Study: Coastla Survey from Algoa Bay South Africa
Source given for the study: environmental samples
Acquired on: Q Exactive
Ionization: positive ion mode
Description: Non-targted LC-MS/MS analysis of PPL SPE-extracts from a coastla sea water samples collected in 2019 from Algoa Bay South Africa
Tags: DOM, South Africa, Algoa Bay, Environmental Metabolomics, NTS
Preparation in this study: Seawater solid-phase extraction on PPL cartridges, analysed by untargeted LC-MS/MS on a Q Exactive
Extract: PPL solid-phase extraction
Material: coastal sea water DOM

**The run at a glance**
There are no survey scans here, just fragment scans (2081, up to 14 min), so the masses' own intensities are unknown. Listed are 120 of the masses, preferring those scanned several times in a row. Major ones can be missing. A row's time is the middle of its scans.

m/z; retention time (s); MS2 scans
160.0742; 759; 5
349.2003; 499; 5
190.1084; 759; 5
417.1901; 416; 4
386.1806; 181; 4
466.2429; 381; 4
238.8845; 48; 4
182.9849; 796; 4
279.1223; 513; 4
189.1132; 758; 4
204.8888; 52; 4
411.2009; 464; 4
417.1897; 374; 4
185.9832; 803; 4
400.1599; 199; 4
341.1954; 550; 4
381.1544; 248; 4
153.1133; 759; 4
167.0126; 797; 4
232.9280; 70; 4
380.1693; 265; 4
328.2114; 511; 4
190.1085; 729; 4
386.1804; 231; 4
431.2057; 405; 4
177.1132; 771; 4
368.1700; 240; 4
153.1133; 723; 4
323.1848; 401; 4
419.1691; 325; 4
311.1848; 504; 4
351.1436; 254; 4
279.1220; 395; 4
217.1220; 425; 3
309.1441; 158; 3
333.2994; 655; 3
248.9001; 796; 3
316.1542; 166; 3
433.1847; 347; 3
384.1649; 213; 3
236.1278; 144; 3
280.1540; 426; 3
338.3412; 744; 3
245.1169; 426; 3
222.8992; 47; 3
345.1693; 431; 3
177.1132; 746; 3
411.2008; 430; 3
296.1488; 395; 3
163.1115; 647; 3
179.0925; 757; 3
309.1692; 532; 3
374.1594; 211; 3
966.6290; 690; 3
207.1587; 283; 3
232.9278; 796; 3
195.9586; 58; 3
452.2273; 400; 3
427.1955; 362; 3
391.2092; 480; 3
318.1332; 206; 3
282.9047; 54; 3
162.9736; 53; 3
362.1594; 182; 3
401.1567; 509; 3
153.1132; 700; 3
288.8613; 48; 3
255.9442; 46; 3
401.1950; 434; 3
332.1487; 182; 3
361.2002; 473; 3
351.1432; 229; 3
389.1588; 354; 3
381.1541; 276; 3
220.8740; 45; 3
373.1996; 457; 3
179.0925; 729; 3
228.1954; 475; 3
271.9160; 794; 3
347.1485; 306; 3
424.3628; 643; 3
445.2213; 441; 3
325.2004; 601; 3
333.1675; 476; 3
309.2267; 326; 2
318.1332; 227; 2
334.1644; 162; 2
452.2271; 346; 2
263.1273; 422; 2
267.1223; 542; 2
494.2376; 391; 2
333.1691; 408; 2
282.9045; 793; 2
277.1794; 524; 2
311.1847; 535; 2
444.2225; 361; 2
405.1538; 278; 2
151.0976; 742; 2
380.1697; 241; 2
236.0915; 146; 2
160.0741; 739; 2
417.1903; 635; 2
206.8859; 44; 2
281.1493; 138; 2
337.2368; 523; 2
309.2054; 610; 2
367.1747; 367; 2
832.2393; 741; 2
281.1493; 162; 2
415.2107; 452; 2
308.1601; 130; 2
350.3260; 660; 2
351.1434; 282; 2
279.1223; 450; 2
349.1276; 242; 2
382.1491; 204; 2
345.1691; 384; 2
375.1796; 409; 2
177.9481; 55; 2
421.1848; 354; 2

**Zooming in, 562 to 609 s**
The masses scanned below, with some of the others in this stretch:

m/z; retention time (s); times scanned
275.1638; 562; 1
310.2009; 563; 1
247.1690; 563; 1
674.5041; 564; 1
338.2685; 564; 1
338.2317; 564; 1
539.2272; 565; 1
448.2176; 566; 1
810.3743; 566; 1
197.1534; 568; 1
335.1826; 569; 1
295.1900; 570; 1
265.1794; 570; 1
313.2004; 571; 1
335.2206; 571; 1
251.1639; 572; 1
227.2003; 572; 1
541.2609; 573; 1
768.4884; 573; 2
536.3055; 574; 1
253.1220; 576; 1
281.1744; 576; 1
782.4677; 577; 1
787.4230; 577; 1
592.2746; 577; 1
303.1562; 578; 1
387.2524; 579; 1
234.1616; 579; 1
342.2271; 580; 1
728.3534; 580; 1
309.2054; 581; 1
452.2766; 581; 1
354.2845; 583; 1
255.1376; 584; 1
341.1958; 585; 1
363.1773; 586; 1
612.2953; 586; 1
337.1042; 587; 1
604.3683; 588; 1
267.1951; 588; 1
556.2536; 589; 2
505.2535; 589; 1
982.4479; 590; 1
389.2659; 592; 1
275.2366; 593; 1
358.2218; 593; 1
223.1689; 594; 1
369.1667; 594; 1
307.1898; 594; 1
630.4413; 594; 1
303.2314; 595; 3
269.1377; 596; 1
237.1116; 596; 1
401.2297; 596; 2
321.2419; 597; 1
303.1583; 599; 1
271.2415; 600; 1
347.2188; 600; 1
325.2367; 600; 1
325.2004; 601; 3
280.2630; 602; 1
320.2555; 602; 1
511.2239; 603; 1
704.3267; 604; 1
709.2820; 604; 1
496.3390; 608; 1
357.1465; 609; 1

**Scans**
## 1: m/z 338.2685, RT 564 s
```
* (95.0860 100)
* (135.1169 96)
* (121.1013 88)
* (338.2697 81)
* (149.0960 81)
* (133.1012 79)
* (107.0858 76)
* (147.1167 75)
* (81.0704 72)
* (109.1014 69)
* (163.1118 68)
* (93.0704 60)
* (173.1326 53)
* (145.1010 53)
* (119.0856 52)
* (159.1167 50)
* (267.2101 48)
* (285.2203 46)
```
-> Fragment formulas: 149.0960 C10H13O+, 135.1169 C10H15+, 133.1012 C10H13+, 121.1013 C9H13+, 107.0858 C8H11+, 95.0860 C7H11+. Likely formula C20H32O3 ([M+NH4]+, ion C20H36NO3+). Confidence 0.91.

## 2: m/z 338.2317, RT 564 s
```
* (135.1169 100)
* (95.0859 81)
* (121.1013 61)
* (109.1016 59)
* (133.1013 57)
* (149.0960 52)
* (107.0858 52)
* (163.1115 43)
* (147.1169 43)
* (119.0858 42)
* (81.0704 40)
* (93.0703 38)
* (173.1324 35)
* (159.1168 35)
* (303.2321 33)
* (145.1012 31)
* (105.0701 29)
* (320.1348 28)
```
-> Fragments: 149.0960 C10H13O+, 135.1169 C10H15+, 133.1013 C10H13+, 121.1013 C9H13+, 109.1016 C8H13+, 95.0859 C7H11+. Ion formula probably C19H32NO4+. Confidence 0.84.

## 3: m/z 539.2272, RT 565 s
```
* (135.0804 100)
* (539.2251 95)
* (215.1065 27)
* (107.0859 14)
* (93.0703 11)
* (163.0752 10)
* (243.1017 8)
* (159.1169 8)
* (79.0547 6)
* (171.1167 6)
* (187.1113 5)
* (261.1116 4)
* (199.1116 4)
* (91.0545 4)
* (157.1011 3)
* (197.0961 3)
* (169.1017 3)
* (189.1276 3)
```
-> Fragments with one fitting formula: 171.1167 C13H15+, 159.1169 C12H15+, 107.0859 C8H11+, 93.0703 C7H9+, 79.0547 C6H7+.

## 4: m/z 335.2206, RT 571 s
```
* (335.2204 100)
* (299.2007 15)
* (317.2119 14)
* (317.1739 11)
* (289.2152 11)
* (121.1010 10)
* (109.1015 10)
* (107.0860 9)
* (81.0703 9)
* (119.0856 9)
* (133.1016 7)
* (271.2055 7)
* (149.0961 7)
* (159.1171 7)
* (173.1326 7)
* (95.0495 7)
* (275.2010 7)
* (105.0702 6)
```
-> Mass differences fit H2O to 317.2119, 2 H2O to 299.2007, CH2O2 to 289.2152, CH2O2 + H2O to 271.2055. Peaks explained: 317.2119 C20H29O3+, 299.2007 C20H27O2+, 121.1010 C9H13+, 109.1015 C8H13+, 107.0860 C8H11+, 81.0703 C6H9+. Likely formula C20H30O4 ([M+H]+, ion C20H31O4+). Confidence 0.74.

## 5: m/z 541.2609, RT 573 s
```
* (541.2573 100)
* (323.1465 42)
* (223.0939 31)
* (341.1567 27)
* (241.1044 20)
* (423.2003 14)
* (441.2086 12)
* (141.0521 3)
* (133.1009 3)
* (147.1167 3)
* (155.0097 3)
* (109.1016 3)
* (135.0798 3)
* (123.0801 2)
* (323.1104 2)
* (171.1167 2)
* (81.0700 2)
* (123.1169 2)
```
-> Fragments with one fitting formula: 171.1167 C13H15+, 147.1167 C11H15+, 123.1169 C9H15+, 109.1016 C8H13+, 81.0700 C6H9+.

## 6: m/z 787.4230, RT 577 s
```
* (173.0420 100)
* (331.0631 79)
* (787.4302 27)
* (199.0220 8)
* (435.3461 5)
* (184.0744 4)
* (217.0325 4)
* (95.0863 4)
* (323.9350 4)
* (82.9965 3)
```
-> Assigned product ions: 435.3461 C25H48NaO4+, 217.0325 C6H10NaO7+, 199.0220 C6H8NaO6+, 173.0420 C5H10NaO5+. [M+Na]+ of C41H64O13; probably Momordin Ic, CC1(C)CCC2(C(=O)O)CCC3(C)C(=CCC4C5(C)CCC(OC6OC(C(=O)O)C(O)C(OC7OCC(O)C(O)C7O)C6O)C(C)(C)C5CCC43C)C2C1 or a near isomer. Confidence 0.90. Likely class: Prenol lipids.
Candidates for C41H64O13 [M+Na]+, with the chance of each: 0.49 Momordin Ic, CC1(C)CCC2(C(=O)O)CCC3(C)C(=CCC4C5(C)CCC(OC6OC(C(=O)O)C(O)C(OC7OCC(O)C(O)C7O)C6O)C(C)(C)C5CCC43C)C2C1; 0.26 Narcissiflorine, CC1(C)CCC2(C(=O)O)CCC3(C)C(=CCC4C5(C)CCC(OC6OC(C(=O)O)C(OC7OC(CO)C(O)C7O)C(O)C6O)C(C)(C)C5CCC43C)C2C1; 0.25 none of these

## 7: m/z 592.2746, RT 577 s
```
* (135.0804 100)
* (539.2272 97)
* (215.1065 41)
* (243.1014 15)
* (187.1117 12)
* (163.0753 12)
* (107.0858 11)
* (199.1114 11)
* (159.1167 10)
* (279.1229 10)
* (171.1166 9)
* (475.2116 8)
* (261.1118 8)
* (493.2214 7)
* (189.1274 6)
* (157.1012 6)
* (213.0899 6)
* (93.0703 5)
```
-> Peaks explained: 539.2272 C30H35O9+, 243.1014 C15H15O3+, 215.1065 C14H15O2+, 187.1117 C13H15O+. Likely formula C30H38O11 ([M+NH4]+, ion C30H42NO11+). Confidence 0.77.

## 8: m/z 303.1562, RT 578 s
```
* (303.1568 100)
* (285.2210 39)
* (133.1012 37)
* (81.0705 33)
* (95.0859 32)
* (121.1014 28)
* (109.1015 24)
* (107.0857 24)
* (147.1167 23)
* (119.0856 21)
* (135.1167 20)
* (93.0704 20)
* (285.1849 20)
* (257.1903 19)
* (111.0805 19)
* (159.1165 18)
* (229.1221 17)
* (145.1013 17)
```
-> Likely formula C16H24O4 ([M+Na]+, ion C16H24NaO4+). This ion alone may not settle the call. Confidence 0.87.

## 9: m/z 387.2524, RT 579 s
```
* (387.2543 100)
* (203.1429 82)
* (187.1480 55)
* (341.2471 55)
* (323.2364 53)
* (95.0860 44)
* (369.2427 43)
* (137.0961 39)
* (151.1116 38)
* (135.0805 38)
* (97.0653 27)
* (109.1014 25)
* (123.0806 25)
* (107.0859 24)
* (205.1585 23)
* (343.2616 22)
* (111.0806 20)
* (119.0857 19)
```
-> Mass differences fit H2O to 369.2427, CH2O2 to 341.2471, CH2O2 + H2O to 323.2364. Fragment formulas: 341.2471 C23H33O2+, 203.1429 C14H19O+, 187.1480 C14H19+, 95.0860 C7H11+. Likely formula C24H34O4 ([M+H]+, ion C24H35O4+). Confidence 0.80.

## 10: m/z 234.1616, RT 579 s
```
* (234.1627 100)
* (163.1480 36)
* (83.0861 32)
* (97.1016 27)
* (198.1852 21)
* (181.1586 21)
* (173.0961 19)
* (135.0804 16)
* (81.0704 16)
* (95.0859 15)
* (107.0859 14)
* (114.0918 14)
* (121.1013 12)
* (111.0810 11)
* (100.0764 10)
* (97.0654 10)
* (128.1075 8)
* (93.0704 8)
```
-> Mass differences fit HCl to 198.1852. Fragments: 198.1852 C12H24NO+, 107.0859 C8H11+, 97.1016 C7H13+, 95.0859 C7H11+, 83.0861 C6H11+, 81.0704 C6H9+. Ion formula probably C12H25ClNO+. Confidence 0.79.

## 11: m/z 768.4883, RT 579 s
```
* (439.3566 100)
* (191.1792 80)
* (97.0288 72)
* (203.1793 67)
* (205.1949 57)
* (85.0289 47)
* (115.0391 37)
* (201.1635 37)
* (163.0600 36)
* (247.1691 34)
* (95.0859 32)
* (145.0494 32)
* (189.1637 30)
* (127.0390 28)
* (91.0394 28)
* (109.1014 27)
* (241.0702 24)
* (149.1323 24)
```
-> Fragment formulas: 205.1949 C15H25+, 203.1793 C15H23+, 191.1792 C14H23+, 97.0288 C5H5O2+. Likely formula C41H66O12 ([M+NH4]+, ion C41H70NO12+). Confidence 1.00. Likely class: Prenol lipids.
Candidates for C41H66O12 [M+NH4]+, with the chance of each: 0.07 Saponin PE, CC1(C)CCC2(C(=O)O)CCC3(C)C(=CCC4C5(C)CCC(OC6OCC(O)C(O)C6OC6OC(CO)C(O)C(O)C6O)C(C)(C)C5CCC43C)C2C1; 0.04 CC1(C)CCC2(C(=O)O)CCC3(C)C(=CCC4C5(C)CCC(OC6OC(CO)C(O)C(O)C6OC6OCC(O)C(O)C6O)C(C)(C)C5CCC43C)C2C1; 0.89 none of these

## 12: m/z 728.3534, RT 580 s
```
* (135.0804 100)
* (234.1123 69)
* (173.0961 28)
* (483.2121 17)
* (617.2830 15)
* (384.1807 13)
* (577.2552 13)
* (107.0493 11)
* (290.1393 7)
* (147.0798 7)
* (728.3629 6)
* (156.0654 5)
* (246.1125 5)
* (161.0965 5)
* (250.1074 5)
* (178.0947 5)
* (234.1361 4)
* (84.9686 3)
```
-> Fragment formulas: 234.1123 C13H16NO3+, 173.0961 C12H13O+. Likely formula C41H46N2O9 ([M+NH4]+, ion C41H50N3O9+). Confidence 0.90. Likely class: Benzene and substituted derivatives.

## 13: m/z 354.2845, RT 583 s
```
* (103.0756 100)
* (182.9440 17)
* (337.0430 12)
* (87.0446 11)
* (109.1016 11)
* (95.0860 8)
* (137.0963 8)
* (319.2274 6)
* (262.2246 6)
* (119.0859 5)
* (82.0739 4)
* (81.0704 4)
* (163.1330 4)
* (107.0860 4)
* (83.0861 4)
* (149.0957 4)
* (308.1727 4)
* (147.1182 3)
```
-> Ion formula probably C17H40NO6+. This spectrum alone may not be enough to confirm it. Confidence 0.60.
Candidates for C17H36O6 [M+NH4]+, with the chance of each: 0.09 CCOCC(C)OCC(C)OCC(C)OCC(C)OCC(C)O; 0.03 CCOC(C)COC(C)COC(C)COC(C)COC(C)CO; 0.88 none of these

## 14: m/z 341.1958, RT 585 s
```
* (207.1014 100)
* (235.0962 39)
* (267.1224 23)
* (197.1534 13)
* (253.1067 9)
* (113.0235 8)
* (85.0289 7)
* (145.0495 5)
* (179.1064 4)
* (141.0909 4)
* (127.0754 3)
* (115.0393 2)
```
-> Fragment formulas: 267.1224 C14H19O5+, 253.1067 C13H17O5+, 207.1014 C12H15O3+, 197.1534 C12H21O2+. Likely formula C18H28O6 ([M+H]+, ion C18H29O6+). Confidence 0.90.

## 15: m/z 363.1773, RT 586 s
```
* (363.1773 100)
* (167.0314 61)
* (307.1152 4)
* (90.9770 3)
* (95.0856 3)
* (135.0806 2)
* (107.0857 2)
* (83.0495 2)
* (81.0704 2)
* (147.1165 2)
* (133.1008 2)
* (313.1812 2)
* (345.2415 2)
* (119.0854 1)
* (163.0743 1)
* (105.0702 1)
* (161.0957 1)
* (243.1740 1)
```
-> Likely formula C18H28O6 ([M+Na]+, ion C18H28NaO6+). Confidence 0.77.

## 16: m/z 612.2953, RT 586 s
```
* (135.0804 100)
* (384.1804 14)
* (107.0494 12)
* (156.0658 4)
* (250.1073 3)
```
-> Fragments: 384.1804 C22H26NO5+, 107.0494 C7H7O+. Likely formula C37H41NO7 ([M+H]+, ion C37H42NO7+). Confidence 0.84. Likely class: Benzene and substituted derivatives.

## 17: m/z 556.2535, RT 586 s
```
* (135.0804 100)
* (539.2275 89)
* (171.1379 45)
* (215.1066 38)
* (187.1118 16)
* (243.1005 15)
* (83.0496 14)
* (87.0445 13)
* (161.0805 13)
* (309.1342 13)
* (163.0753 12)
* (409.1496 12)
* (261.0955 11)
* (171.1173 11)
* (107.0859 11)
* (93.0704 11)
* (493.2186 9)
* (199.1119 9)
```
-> Ion formula probably C30H38NO9+. This ion alone may not settle the call. Confidence 0.55.

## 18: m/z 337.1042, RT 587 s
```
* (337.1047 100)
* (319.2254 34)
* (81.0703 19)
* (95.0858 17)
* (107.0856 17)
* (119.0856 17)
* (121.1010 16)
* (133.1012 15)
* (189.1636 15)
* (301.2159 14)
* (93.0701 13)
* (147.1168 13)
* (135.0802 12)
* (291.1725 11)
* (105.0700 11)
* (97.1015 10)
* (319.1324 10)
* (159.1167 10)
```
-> Fragments: 133.1012 C10H13+, 121.1010 C9H13+, 119.0856 C9H11+, 107.0856 C8H11+, 95.0858 C7H11+, 81.0703 C6H9+. Ion formula probably C18H18NaO5+. Confidence 0.61.

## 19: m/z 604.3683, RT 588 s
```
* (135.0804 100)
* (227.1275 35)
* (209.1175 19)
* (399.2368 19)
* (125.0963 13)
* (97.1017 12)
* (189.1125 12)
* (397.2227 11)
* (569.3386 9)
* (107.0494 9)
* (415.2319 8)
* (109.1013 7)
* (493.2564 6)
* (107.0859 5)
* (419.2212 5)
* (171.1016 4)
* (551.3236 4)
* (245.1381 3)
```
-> Ion formula probably C30H54NO11+.

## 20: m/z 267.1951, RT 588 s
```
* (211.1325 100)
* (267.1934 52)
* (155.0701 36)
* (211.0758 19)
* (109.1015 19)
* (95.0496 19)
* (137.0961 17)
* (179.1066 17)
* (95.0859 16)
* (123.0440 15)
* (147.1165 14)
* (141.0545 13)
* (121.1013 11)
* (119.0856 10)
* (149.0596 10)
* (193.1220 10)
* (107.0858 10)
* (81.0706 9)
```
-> Mass differences fit C4H8 to 211.1325. Fragments with one fitting formula: 155.0701 C8H11O3+, 137.0961 C9H13O+, 109.1015 C8H13+, 95.0859 C7H11+, 95.0496 C6H7O+.

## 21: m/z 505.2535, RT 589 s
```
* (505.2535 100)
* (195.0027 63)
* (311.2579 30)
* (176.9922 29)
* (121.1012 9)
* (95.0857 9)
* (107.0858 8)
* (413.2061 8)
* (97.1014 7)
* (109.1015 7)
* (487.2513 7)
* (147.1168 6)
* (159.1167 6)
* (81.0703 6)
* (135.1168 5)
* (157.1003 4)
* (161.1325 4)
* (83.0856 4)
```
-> Fragments: 311.2579 C19H35O3+, 195.0027 C3H9NaO6P+. Likely formula C22H43O9P ([M+Na]+, ion C22H43NaO9P+). Confidence 0.97. Likely class: Glycerophospholipids.

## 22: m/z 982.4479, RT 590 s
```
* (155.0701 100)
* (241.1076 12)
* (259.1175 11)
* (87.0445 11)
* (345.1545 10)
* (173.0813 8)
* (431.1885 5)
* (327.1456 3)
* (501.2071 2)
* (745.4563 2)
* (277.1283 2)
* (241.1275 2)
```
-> Assigned ions: 259.1175 C12H19O6+, 241.1076 C12H17O5+, 155.0701 C8H11O3+. Likely formula C44H68O23 ([M+NH4]+, ion C44H72NO23+). Confidence 0.87.
Candidates for C44H68O23 [M+NH4]+, with the chance of each: 0.20 CC(O)CC(=O)OC(C)CC(=O)OC(C)CC(=O)OC(C)CC(=O)OC(C)CC(=O)OC(C)CC(=O)OC(C)CC(=O)OC(C)CC(=O)OC(C)CC(=O)OC(C)CC(=O)OC(C)CC(=O)O (in silico); 0.80 none of these

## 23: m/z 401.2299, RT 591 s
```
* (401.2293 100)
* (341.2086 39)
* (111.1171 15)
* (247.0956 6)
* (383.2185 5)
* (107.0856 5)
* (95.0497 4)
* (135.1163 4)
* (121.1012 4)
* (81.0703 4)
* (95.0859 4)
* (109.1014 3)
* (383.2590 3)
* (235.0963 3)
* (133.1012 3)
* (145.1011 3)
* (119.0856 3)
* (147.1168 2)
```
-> Assigned product ions: 341.2086 C20H30NaO3+, 111.1171 C8H15+, 107.0856 C8H11+, 95.0497 C6H7O+. Likely formula C22H34O5 ([M+Na]+, ion C22H34NaO5+). Confidence 0.97.

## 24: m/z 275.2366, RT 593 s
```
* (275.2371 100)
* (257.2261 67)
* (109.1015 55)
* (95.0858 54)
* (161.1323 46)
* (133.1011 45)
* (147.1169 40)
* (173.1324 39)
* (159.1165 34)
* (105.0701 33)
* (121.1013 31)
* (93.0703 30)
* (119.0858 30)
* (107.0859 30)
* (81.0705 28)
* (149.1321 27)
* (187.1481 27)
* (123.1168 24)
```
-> Fragment formulas: 257.2261 C19H29+, 161.1323 C12H17+, 109.1015 C8H13+, 95.0858 C7H11+. Composition C19H31O+; not identified further. Confidence 1.00.

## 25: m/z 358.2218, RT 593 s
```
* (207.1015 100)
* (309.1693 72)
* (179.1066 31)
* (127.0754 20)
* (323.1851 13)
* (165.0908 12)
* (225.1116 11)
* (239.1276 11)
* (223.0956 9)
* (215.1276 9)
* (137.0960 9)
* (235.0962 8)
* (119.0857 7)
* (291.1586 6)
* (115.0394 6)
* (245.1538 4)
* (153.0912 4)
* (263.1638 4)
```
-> Mass differences fit H2O + NH3 to 323.1851. Fragments: 309.1693 C17H25O5+, 179.1066 C11H15O2+, 127.0754 C7H11O2+. Likely formula C18H28O6 ([M+NH4]+, ion C18H32NO6+). Confidence 0.93.

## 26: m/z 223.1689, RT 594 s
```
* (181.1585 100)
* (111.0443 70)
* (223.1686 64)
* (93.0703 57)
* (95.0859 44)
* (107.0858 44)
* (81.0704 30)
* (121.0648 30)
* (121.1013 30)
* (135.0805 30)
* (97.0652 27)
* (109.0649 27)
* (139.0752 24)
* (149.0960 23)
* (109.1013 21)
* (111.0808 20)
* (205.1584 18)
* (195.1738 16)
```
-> Assigned ions: 181.1585 C12H21O+, 111.0443 C6H7O2+, 107.0858 C8H11+, 95.0859 C7H11+, 93.0703 C7H9+, 81.0704 C6H9+. Composition C14H23O2+; not identified further. Confidence 0.98.

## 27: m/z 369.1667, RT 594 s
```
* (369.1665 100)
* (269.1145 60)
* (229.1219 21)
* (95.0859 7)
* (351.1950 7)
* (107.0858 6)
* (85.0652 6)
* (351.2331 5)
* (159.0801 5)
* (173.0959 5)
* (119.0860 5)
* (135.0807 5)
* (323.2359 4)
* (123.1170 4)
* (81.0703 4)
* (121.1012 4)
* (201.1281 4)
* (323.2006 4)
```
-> Peaks explained: 269.1145 C15H18NaO3+, 229.1219 C15H17O2+, 95.0859 C7H11+. Likely formula C20H26O5 ([M+Na]+, ion C20H26NaO5+). Confidence 0.71. Likely class: Prenol lipids.
Candidates for C20H26O5 [M+Na]+, with the chance of each: 0.14 CC=C(C)C(=O)OC1C2=C(C)C(=O)OC2(O)CC2=CCCC(C)C21C; 0.06 Deltoidin A, C=C1C(=O)OC2C1C(OC(=O)C(C)=CC)CC(C)=CCCC1(C)OC21; 0.80 none of these

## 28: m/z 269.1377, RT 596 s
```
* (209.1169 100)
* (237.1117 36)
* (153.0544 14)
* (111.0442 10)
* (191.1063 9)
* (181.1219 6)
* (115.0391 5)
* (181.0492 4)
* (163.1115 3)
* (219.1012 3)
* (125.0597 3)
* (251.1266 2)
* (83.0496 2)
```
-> Assigned product ions: 237.1117 C13H17O4+, 209.1169 C12H17O3+, 191.1063 C12H15O2+, 181.1219 C11H17O2+, 153.0544 C8H9O3+, 111.0442 C6H7O2+. Likely formula C14H20O5 ([M+H]+, ion C14H21O5+). Confidence 0.99.
Candidates for C14H20O5 [M+H]+, with the chance of each: 0.18 methyl 5-(4,4-dimethyl-2,6-dioxocyclohexyl)-5-oxopentanoate, COC(=O)CCCC(=O)C1C(=O)CC(C)(C)CC1=O; 0.12 COC(=O)CC1CCOC(=O)C12CC(C)(C)CC2=O; 0.04 COC(=O)CCC(O)=C1C(=O)CC(C)(C)C(C)C1=O (in silico); 0.66 none of these

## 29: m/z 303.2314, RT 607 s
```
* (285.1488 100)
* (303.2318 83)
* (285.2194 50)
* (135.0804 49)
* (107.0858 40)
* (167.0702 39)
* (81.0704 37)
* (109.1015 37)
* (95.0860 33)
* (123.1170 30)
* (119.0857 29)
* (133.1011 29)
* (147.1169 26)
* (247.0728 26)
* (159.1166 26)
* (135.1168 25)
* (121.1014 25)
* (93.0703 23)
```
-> Assigned ions: 123.1170 C9H15+, 119.0857 C9H11+, 109.1015 C8H13+, 107.0858 C8H11+, 95.0860 C7H11+, 81.0704 C6H9+. Composition C20H31O2+; not identified further. Confidence 1.00.

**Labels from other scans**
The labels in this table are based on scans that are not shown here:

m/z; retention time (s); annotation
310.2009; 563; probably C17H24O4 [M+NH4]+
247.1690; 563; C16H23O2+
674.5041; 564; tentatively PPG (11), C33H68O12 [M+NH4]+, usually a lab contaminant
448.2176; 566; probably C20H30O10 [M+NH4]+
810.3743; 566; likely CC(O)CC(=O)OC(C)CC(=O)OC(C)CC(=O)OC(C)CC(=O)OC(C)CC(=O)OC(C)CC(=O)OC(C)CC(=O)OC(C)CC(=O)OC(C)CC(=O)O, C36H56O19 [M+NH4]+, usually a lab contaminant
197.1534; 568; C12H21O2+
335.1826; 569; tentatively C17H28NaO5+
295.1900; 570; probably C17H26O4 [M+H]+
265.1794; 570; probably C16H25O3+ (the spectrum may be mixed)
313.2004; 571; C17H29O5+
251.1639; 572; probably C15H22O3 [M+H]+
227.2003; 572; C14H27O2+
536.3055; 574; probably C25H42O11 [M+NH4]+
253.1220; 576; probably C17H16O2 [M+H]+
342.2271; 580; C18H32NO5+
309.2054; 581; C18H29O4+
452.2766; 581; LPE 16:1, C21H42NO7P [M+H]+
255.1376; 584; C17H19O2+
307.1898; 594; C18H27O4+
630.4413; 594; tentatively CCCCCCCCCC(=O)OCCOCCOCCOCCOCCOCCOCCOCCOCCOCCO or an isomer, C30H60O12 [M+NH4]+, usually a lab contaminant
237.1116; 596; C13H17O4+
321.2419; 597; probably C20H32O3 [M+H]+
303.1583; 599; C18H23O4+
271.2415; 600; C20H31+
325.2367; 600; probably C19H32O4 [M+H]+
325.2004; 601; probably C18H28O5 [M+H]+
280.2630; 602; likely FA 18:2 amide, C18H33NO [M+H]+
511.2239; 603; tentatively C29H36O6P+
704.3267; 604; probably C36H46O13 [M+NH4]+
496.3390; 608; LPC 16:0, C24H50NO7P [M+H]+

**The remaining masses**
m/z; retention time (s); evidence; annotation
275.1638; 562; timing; probably [M+H-H2O]+ of the molecule that gives 310.2009 (C17H24O4)
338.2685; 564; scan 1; probably C20H32O3 [M+NH4]+
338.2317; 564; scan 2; tentatively C19H32NO4+
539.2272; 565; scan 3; unassigned
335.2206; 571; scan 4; probably C20H30O4 [M+H]+
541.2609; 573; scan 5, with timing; probably [M+Na]+ of the molecule that gives 536.3055 (C25H42O11)
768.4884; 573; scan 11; probably C41H66O12 [M+NH4]+
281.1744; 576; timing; probably [M+H]+ of the molecule that gives 303.1562 (C16H24O4)
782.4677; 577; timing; probably [M+NH4]+ of the molecule that gives 787.4230 (likely Momordin Ic or an isomer)
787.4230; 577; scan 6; likely Momordin Ic or an isomer, C41H64O13 [M+Na]+
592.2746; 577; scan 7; probably C30H38O11 [M+NH4]+
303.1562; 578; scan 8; probably C16H24O4 [M+Na]+
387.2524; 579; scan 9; probably C24H34O4 [M+H]+
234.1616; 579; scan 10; tentatively C12H25ClNO+
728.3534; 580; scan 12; probably C41H46N2O9 [M+NH4]+
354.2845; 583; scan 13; tentatively C17H40NO6+
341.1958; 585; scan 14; probably C18H28O6 [M+H]+
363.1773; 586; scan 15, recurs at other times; probably C18H28O6 [M+Na]+ (perhaps background, or a peak's tail)
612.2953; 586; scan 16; probably C37H41NO7 [M+H]+
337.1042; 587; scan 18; tentatively C18H18NaO5+
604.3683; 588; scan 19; tentatively C30H54NO11+
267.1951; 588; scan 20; unassigned
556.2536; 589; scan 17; tentatively C30H38NO9+
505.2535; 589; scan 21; probably C22H43O9P [M+Na]+
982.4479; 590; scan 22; probably C44H68O23 [M+NH4]+
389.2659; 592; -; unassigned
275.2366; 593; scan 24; C19H31O+
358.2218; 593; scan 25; probably C18H28O6 [M+NH4]+
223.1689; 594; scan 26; C14H23O2+
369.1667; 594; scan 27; probably C20H26O5 [M+Na]+
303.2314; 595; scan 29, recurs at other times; C20H31O2+ (perhaps background, or a peak's tail)
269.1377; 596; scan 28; probably C14H20O5 [M+H]+
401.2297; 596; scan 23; probably C22H34O5 [M+Na]+
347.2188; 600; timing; probably [M+Na]+ of the molecule that gives 325.2367 (C19H32O4)
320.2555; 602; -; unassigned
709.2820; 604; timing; probably [M+Na]+ of the molecule that gives 704.3267 (C36H46O13)
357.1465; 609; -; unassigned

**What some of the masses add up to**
- At 563 s, 2 masses probably come from one molecule, C17H24O4: 310.2009 [M+NH4]+ and 275.1638 [M+H-H2O]+.
- At 574 s, 2 masses probably come from one molecule, C25H42O11: 536.3055 [M+NH4]+ and 541.2609 [M+Na]+.
- At 577 s, 2 masses probably come from one molecule, likely Momordin Ic or an isomer (C41H64O13): 787.4230 [M+Na]+ and 782.4677 [M+NH4]+.
- At 578 s, 2 masses probably come from one molecule, C16H24O4: 303.1562 [M+Na]+ and 281.1744 [M+H]+.
- At 600 s, 2 masses probably come from one molecule, C19H32O4: 325.2367 [M+H]+ and 347.2188 [M+Na]+.
- At 604 s, 2 masses probably come from one molecule, C36H46O13: 704.3267 [M+NH4]+ and 709.2820 [M+Na]+.